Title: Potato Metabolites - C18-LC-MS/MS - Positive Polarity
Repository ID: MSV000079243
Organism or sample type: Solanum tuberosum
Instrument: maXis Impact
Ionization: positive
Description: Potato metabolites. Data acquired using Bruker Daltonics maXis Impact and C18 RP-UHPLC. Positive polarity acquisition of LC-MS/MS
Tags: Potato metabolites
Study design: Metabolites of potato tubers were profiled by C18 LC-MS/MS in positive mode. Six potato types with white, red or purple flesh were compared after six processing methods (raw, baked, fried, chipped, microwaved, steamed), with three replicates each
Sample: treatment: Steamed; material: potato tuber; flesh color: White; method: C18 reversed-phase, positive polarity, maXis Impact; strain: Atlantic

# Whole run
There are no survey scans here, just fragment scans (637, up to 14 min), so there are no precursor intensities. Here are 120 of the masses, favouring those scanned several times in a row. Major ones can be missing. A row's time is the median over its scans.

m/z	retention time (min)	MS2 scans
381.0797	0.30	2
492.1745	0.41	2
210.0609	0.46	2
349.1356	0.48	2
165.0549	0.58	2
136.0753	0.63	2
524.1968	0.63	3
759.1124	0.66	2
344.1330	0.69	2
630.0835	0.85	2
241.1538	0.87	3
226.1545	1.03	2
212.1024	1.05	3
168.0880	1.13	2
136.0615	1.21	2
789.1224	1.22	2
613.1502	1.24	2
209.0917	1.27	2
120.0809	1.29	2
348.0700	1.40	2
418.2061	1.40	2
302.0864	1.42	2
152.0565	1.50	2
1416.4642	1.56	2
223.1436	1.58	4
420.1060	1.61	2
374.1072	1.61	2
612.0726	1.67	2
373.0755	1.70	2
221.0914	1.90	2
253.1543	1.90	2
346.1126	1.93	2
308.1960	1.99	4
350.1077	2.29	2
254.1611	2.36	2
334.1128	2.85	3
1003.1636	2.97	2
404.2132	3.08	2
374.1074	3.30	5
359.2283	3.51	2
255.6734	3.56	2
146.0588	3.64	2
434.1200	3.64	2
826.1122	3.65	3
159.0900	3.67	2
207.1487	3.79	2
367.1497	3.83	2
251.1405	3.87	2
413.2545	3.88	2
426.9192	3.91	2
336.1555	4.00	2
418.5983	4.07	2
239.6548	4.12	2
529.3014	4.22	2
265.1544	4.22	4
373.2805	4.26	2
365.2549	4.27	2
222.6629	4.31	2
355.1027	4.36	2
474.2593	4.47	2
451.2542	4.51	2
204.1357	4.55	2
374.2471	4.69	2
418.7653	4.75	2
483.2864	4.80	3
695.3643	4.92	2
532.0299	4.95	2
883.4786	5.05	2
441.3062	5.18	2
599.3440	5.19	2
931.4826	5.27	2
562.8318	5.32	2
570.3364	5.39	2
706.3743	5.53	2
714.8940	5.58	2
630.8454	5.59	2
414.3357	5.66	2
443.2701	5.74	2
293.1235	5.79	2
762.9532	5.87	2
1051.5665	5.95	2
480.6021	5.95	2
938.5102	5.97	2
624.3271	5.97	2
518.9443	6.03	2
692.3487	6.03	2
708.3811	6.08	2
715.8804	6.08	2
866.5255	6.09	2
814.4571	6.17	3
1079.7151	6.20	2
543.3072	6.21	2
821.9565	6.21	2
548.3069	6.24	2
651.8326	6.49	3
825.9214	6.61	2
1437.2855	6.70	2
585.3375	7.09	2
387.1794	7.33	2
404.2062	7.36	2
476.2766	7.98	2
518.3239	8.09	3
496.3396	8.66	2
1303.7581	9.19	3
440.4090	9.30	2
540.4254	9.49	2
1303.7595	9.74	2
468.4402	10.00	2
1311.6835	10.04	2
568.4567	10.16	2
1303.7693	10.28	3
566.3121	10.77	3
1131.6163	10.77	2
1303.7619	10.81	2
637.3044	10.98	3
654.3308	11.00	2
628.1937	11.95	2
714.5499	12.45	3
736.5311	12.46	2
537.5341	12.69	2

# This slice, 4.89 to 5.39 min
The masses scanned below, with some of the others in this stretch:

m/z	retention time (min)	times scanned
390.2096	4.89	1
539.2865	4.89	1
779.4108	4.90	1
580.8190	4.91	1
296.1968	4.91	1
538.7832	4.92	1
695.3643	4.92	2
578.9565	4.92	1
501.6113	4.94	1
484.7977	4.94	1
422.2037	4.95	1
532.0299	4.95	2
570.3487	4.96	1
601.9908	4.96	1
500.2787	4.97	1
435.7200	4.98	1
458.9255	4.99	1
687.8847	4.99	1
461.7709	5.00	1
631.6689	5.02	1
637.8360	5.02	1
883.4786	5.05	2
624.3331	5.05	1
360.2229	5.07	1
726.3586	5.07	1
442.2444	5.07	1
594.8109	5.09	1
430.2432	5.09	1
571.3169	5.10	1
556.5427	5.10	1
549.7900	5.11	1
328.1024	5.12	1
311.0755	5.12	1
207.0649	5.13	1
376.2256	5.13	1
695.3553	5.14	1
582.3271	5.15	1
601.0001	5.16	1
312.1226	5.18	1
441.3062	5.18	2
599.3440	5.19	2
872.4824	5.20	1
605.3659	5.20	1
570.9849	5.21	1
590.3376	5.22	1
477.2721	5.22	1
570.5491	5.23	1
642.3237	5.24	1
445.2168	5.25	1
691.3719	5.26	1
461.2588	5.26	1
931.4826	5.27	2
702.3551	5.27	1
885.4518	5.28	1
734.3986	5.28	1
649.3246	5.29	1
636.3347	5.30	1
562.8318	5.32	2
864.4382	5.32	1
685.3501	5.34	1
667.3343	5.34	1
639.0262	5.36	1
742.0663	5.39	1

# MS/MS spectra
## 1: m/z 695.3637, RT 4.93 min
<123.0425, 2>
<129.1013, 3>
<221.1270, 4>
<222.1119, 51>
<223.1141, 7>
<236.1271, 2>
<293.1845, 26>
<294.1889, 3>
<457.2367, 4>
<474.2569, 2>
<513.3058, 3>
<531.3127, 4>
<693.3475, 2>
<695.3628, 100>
C37H51N4O9+; most likely C37H50N4O9 as [M+H]+. No structure assigned. Confidence 0.97. Class: Phenols.
Chance of each structure for C37H50N4O9 [M+H]+: 0.19 NCCCN(CCCCN(CCCNC(=O)CCc1ccc(O)c(O)c1)C(=O)CCc1ccc(O)c(O)c1)C(=O)CCc1ccc(O)c(O)c1 | 0.19 O=C(CCc1ccc(O)c(O)c1)NCCCNCCCCN(CCCNC(=O)CCc1ccc(O)c(O)c1)C(=O)CCc1ccc(O)c(O)c1 (in silico) | 0.62 not listed
Assigned peaks: m/z 222.1119 C12H16NO3+ | m/z 236.1271 C13H18NO3+ | m/z 293.1845 C16H25N2O3+ | m/z 457.2367 C30H33O4+ | m/z 531.3127 C35H39N4O+ | m/z 695.3628 C37H51N4O9+ precursor

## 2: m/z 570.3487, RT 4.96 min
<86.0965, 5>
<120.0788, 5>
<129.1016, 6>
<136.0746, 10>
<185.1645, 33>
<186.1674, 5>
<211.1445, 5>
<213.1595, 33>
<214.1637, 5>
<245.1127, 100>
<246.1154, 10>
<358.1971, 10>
C27H48N5O8+; most likely C27H47N5O8 as [M+H]+. No structure assigned. Confidence 0.96. Class: Polypeptides.
Assigned peaks: m/z 86.0965 C5H12N+ | m/z 136.0746 C8H10NO+ | m/z 185.1645 C10H21N2O+ | m/z 211.1445 C11H19N2O2+ | m/z 213.1595 C11H21N2O2+ | m/z 245.1127 C10H17N2O5+ | m/z 358.1971 C16H28N3O6+

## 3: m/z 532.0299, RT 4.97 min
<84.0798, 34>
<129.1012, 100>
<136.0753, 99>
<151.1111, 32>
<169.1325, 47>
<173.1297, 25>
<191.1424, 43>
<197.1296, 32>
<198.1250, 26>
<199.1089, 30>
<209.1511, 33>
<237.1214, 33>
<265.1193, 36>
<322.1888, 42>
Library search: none. No confident formula. Small ions: 136.0753 C8H10NO+. Commonly read as 136.0753 (tyrosine immonium), though other structures fit.

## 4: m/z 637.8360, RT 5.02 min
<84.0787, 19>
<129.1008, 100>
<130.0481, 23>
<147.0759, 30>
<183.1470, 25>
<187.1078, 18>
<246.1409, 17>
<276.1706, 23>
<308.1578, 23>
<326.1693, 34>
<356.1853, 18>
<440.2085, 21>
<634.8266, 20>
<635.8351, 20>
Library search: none. No confident formula. Small ions: 147.0759 C5H11N2O3+.

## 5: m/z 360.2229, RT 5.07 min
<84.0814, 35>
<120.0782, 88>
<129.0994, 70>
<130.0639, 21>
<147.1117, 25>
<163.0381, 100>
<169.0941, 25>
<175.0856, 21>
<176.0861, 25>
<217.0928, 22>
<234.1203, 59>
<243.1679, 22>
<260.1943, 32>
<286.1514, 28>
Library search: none. No confident formula.

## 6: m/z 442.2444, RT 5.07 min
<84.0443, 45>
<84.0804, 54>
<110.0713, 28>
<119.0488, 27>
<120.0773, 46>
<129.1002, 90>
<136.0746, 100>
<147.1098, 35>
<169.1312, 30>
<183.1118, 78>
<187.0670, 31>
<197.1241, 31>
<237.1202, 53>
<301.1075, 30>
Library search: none. No confident formula. Small ions: 84.0804 C5H10N+, 84.0443 C4H6NO+. Commonly read as 84.0804 (lysine or pipecolate immonium), 84.0443 (glutamate or glutamine fragment), though other structures fit.

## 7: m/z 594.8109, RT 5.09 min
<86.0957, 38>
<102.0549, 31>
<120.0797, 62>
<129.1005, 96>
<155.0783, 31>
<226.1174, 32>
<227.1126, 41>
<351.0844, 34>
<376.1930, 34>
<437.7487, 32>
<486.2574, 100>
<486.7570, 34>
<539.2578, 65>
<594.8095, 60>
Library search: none. No confident formula. Small ions: 102.0549 C4H8NO2+, 86.0957 C5H12N+. Commonly read as 86.0957 (leucine or isoleucine immonium), though other structures fit.

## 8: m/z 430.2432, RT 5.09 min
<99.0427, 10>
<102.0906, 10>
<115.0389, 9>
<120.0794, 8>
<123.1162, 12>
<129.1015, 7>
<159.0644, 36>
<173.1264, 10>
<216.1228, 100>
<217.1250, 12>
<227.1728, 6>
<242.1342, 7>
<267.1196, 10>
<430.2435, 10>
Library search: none. No confident formula. Small ions: 123.1162 C9H15+, 115.0389 C5H7O3+.

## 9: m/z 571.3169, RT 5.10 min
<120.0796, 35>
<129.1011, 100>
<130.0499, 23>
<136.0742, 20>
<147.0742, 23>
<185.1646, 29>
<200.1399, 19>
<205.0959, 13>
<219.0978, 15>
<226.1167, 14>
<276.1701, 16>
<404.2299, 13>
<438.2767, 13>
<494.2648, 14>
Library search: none. No confident formula. Small ions: 130.0499 C5H8NO3+.

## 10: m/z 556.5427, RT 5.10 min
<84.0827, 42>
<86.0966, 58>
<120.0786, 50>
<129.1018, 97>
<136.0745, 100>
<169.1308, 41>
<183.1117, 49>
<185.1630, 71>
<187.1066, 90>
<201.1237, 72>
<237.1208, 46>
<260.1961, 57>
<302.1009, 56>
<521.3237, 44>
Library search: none. No confident formula. Small ions: 86.0966 C5H12N+. Commonly read as 86.0966 (leucine or isoleucine immonium), though other structures fit.

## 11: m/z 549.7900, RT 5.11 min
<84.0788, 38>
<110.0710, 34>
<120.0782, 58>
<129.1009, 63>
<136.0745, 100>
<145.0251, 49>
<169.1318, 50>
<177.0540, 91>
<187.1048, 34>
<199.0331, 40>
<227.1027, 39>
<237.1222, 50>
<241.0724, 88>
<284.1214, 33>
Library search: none. No confident formula. Small ions: 110.0710 C5H8N3+. Commonly read as 110.0710 (histidine immonium), though other structures fit.

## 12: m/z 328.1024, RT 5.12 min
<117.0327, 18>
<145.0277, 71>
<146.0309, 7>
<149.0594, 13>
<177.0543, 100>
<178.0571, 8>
Putatively feruloyl malate (C14H14O8, [M+NH4]+): COc1cc(C=CC(=O)OC(CC(=O)O)C(=O)O)ccc1O.
Assigned peaks: m/z 117.0327 C8H5O+ | m/z 145.0277 C9H5O2+ | m/z 149.0594 C9H9O2+ | m/z 177.0543 C10H9O3+ feruloyl acylium

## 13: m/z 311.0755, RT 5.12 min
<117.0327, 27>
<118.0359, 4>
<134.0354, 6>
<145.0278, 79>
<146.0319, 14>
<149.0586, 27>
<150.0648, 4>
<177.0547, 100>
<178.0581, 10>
Appears at about the same time as scan 12, and the two masses fit one molecule, C14H14O8, as [M+NH4]+ there and [M+H]+ here. Tentatively feruloyl malate, COc1cc(C=CC(=O)OC(CC(=O)O)C(=O)O)ccc1O (C14H14O8, [M+H]+). Confidence 0.56. Class: Cinnamic acids and derivatives.
Chance of each structure for C14H14O8 [M+H]+: 0.56 feruloyl malate, COc1cc(C=CC(=O)OC(CC(=O)O)C(=O)O)ccc1O | 0.44 not listed
Assigned peaks: m/z 117.0327 C8H5O+ | m/z 145.0278 C9H5O2+ | m/z 149.0586 C9H9O2+ | m/z 177.0547 C10H9O3+

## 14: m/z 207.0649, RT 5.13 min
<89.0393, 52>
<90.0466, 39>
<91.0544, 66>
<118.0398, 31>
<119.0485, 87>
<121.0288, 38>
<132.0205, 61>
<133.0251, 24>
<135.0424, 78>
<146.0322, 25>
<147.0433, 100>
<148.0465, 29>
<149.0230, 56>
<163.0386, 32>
Composition C11H11O4+; not identified further. May be an in-source fragment. Confidence 0.93.
Assigned peaks: m/z 89.0393 C7H5+ | m/z 90.0466 C7H6+• | m/z 91.0544 C7H7+ | m/z 119.0485 C8H7O+ | m/z 121.0288 C7H5O2+ | m/z 147.0433 C9H7O2+ | m/z 149.0230 C8H5O3+ | m/z 163.0386 C9H7O3+

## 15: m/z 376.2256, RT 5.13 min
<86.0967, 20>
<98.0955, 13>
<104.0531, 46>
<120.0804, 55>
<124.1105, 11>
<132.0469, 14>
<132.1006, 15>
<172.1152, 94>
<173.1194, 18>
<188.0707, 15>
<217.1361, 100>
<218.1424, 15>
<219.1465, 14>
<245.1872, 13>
Best ion formula, uncertain: C17H34N3O4S+. Confidence 0.51.
Chance of each structure for C17H33N3O4S [M+H]+: 0.08 Met-Leu-Leu, CSCCC(N)C(=O)NC(CC(C)C)C(=O)NC(CC(C)C)C(=O)O | 0.06 Met-Ile-Leu, CCC(C)C(NC(=O)C(N)CCSC)C(=O)NC(CC(C)C)C(=O)O | 0.86 not listed
Assigned peaks: m/z 86.0967 C5H12N+ | m/z 98.0955 C6H12N+ | m/z 104.0531 C4H10NS+ | m/z 132.0469 C5H10NOS+ | m/z 172.1152 C9H18NS+ | m/z 188.0707 C11H10NO2+ | m/z 217.1361 C10H21N2OS+ | m/z 245.1872 C15H23N3+•

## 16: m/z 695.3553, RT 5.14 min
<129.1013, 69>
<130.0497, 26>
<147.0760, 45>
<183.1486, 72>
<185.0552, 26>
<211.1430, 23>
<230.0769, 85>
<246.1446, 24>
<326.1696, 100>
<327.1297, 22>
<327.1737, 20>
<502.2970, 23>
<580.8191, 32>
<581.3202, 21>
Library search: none. No confident formula. Small ions: 147.0760 C5H11N2O3+, 130.0497 C5H8NO3+.

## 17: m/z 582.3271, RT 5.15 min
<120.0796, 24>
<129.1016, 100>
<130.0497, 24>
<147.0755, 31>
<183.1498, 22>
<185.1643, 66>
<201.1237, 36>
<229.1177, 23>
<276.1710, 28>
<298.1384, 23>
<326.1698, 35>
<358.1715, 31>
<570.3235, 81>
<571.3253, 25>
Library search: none. No confident formula. Small ions: 147.0755 C5H11N2O3+, 130.0497 C5H8NO3+.

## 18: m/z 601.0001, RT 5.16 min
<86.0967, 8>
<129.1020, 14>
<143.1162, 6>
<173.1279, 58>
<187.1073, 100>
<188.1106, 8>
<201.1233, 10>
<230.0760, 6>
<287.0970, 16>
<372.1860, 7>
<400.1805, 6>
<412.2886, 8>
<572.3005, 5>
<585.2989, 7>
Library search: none. No confident formula. Small ions: 86.0967 C5H12N+.

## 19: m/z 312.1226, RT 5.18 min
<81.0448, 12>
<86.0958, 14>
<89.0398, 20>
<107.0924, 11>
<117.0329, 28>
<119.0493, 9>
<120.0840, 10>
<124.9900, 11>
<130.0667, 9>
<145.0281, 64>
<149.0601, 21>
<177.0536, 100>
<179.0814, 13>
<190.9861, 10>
Composition C18H18NO4+; not identified further. Confidence 0.99.
Assigned peaks: m/z 117.0329 C8H5O+ | m/z 119.0493 C8H7O+ | m/z 145.0281 C9H5O2+ | m/z 149.0601 C9H9O2+ | m/z 177.0536 C10H9O3+

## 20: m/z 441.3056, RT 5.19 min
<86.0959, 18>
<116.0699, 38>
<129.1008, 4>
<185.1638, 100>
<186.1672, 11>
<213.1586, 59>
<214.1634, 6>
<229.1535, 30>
C22H41N4O5+; most likely C22H40N4O5 as [M+H]+. No structure assigned. Confidence 1.00.
Assigned peaks: m/z 86.0959 C5H12N+ | m/z 116.0699 C5H10NO2+ | m/z 185.1638 C10H21N2O+ | m/z 213.1586 C11H21N2O2+ | m/z 229.1535 C11H21N2O3+

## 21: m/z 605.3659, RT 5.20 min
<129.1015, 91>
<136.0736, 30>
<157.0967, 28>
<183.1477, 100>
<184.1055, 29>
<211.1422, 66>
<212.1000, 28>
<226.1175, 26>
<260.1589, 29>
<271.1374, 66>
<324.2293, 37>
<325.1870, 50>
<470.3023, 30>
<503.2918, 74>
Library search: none. No confident formula. Small ions: 157.0967 C7H13N2O2+.

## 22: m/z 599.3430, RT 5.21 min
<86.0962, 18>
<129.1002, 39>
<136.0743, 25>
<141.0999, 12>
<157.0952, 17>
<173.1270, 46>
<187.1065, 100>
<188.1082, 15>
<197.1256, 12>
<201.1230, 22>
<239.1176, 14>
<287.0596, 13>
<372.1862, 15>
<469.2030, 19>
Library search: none. No confident formula. Small ions: 86.0962 C5H12N+. Commonly read as 86.0962 (leucine or isoleucine immonium), though other structures fit.

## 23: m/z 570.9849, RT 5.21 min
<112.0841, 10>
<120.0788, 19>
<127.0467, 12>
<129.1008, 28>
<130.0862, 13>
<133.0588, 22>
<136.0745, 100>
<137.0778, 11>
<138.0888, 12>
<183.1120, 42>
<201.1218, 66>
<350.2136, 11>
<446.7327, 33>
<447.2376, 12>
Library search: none. No confident formula. Small ions: 130.0862 C6H12NO2+.

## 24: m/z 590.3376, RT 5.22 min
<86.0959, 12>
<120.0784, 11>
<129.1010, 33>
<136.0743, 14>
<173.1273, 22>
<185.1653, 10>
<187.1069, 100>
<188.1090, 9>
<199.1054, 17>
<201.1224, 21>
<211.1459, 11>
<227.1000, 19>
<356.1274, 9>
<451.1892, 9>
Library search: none. No confident formula. Small ions: 86.0959 C5H12N+.

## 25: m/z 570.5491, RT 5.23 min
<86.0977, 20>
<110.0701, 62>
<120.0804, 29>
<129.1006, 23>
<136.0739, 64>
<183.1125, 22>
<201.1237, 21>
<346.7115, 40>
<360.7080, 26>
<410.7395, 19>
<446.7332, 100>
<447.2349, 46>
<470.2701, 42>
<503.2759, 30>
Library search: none. No confident formula.

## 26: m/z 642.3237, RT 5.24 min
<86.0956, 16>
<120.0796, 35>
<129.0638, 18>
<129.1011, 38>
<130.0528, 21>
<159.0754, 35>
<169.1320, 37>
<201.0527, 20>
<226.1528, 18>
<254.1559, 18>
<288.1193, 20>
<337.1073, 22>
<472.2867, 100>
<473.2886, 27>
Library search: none. No confident formula. Small ions: 159.0754 C6H11N2O3+, 86.0956 C5H12N+. Commonly read as 86.0956 (leucine or isoleucine immonium), though other structures fit.

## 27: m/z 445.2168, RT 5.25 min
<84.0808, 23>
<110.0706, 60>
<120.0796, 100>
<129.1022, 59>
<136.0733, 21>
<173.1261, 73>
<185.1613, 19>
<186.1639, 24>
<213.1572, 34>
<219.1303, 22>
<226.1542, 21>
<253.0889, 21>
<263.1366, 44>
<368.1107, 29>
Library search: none. No confident formula. Small ions: 110.0706 C5H8N3+, 84.0808 C5H10N+. Commonly read as 110.0706 (histidine immonium), 84.0808 (lysine or pipecolate immonium), though other structures fit.

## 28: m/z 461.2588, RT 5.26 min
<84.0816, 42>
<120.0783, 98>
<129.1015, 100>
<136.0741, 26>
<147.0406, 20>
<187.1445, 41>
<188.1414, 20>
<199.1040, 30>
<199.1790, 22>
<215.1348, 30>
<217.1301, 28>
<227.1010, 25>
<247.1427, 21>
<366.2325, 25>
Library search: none. No confident formula.

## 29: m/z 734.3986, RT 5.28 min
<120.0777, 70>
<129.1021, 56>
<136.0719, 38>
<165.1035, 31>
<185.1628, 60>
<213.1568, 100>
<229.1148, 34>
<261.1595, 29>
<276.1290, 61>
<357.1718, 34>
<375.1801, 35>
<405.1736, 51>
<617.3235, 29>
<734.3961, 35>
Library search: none. No confident formula.

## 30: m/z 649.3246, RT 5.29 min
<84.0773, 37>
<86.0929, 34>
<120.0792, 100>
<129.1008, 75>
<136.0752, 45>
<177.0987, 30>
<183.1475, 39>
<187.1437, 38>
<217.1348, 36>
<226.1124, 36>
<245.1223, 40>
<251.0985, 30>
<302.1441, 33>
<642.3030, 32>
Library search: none. No confident formula. Small ions: 136.0752 C8H10NO+. Commonly read as 136.0752 (tyrosine immonium), though other structures fit.

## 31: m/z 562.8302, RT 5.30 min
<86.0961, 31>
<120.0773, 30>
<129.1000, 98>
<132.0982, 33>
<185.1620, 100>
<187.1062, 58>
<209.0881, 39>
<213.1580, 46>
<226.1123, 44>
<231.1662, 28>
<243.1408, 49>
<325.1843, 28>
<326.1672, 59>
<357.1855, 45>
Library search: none. No confident formula. Small ions: 86.0961 C5H12N+. Commonly read as 86.0961 (leucine or isoleucine immonium), though other structures fit.

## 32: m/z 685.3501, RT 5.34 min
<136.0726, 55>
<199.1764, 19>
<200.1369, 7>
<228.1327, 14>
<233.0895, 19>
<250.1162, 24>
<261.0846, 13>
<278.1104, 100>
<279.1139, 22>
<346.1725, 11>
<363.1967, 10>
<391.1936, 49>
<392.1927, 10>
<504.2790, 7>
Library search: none. No confident formula.

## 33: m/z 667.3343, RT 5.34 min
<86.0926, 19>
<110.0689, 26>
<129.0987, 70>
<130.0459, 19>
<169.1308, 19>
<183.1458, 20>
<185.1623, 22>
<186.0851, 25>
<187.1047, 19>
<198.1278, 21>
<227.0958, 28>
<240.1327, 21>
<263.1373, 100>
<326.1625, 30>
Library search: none. No confident formula.

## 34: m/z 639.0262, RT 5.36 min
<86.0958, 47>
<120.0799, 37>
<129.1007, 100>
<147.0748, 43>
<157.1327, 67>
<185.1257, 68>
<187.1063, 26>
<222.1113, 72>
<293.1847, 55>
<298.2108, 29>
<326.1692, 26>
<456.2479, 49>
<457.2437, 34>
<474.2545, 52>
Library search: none. No confident formula. Small ions: 86.0958 C5H12N+. Commonly read as 86.0958 (leucine or isoleucine immonium), though other structures fit.

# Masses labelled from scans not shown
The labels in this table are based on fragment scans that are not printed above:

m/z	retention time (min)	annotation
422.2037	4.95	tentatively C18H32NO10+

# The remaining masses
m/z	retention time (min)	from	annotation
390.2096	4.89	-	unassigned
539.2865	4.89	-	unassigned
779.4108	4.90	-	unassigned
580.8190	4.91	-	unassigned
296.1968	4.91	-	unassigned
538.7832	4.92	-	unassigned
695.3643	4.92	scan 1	probably C37H50N4O9 [M+H]+
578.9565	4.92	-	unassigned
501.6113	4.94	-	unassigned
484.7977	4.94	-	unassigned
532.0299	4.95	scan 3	unassigned
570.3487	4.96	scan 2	probably C27H47N5O8 [M+H]+
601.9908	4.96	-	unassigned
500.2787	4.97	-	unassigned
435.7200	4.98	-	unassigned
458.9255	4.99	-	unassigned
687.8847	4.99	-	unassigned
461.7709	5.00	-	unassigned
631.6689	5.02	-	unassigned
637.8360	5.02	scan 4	unassigned
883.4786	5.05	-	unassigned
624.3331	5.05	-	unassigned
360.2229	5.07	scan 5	unassigned
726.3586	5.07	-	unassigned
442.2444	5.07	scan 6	unassigned
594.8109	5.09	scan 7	unassigned
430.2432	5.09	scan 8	unassigned
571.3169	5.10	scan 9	unassigned
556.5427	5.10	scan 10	unassigned
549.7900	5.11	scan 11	unassigned
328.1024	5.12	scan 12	putatively feruloyl malate, C14H14O8 [M+NH4]+
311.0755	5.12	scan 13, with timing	probably [M+H]+ of the molecule that gives 328.1024 (putatively feruloyl malate)
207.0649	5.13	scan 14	probably C11H11O4+
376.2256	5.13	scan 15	tentatively C17H34N3O4S+
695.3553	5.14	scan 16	unassigned
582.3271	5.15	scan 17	unassigned
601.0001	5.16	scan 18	unassigned
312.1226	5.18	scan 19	C18H18NO4+
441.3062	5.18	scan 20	probably C22H40N4O5 [M+H]+
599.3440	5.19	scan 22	unassigned
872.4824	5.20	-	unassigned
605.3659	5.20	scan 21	unassigned
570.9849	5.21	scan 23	unassigned
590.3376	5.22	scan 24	unassigned
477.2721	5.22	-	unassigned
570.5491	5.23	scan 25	unassigned
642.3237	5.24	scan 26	unassigned
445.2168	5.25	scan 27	unassigned
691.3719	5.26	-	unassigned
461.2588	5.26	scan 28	unassigned
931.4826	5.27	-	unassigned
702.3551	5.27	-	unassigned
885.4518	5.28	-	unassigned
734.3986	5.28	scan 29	unassigned
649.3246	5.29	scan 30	unassigned
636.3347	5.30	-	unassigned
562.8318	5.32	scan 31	unassigned
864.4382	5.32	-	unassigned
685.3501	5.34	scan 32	unassigned
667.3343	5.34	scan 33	unassigned
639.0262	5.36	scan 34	unassigned
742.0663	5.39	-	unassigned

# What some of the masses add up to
- At 5.12 min, 2 masses probably come from one molecule, putatively feruloyl malate (C14H14O8): 328.1024 [M+NH4]+ and 311.0755 [M+H]+.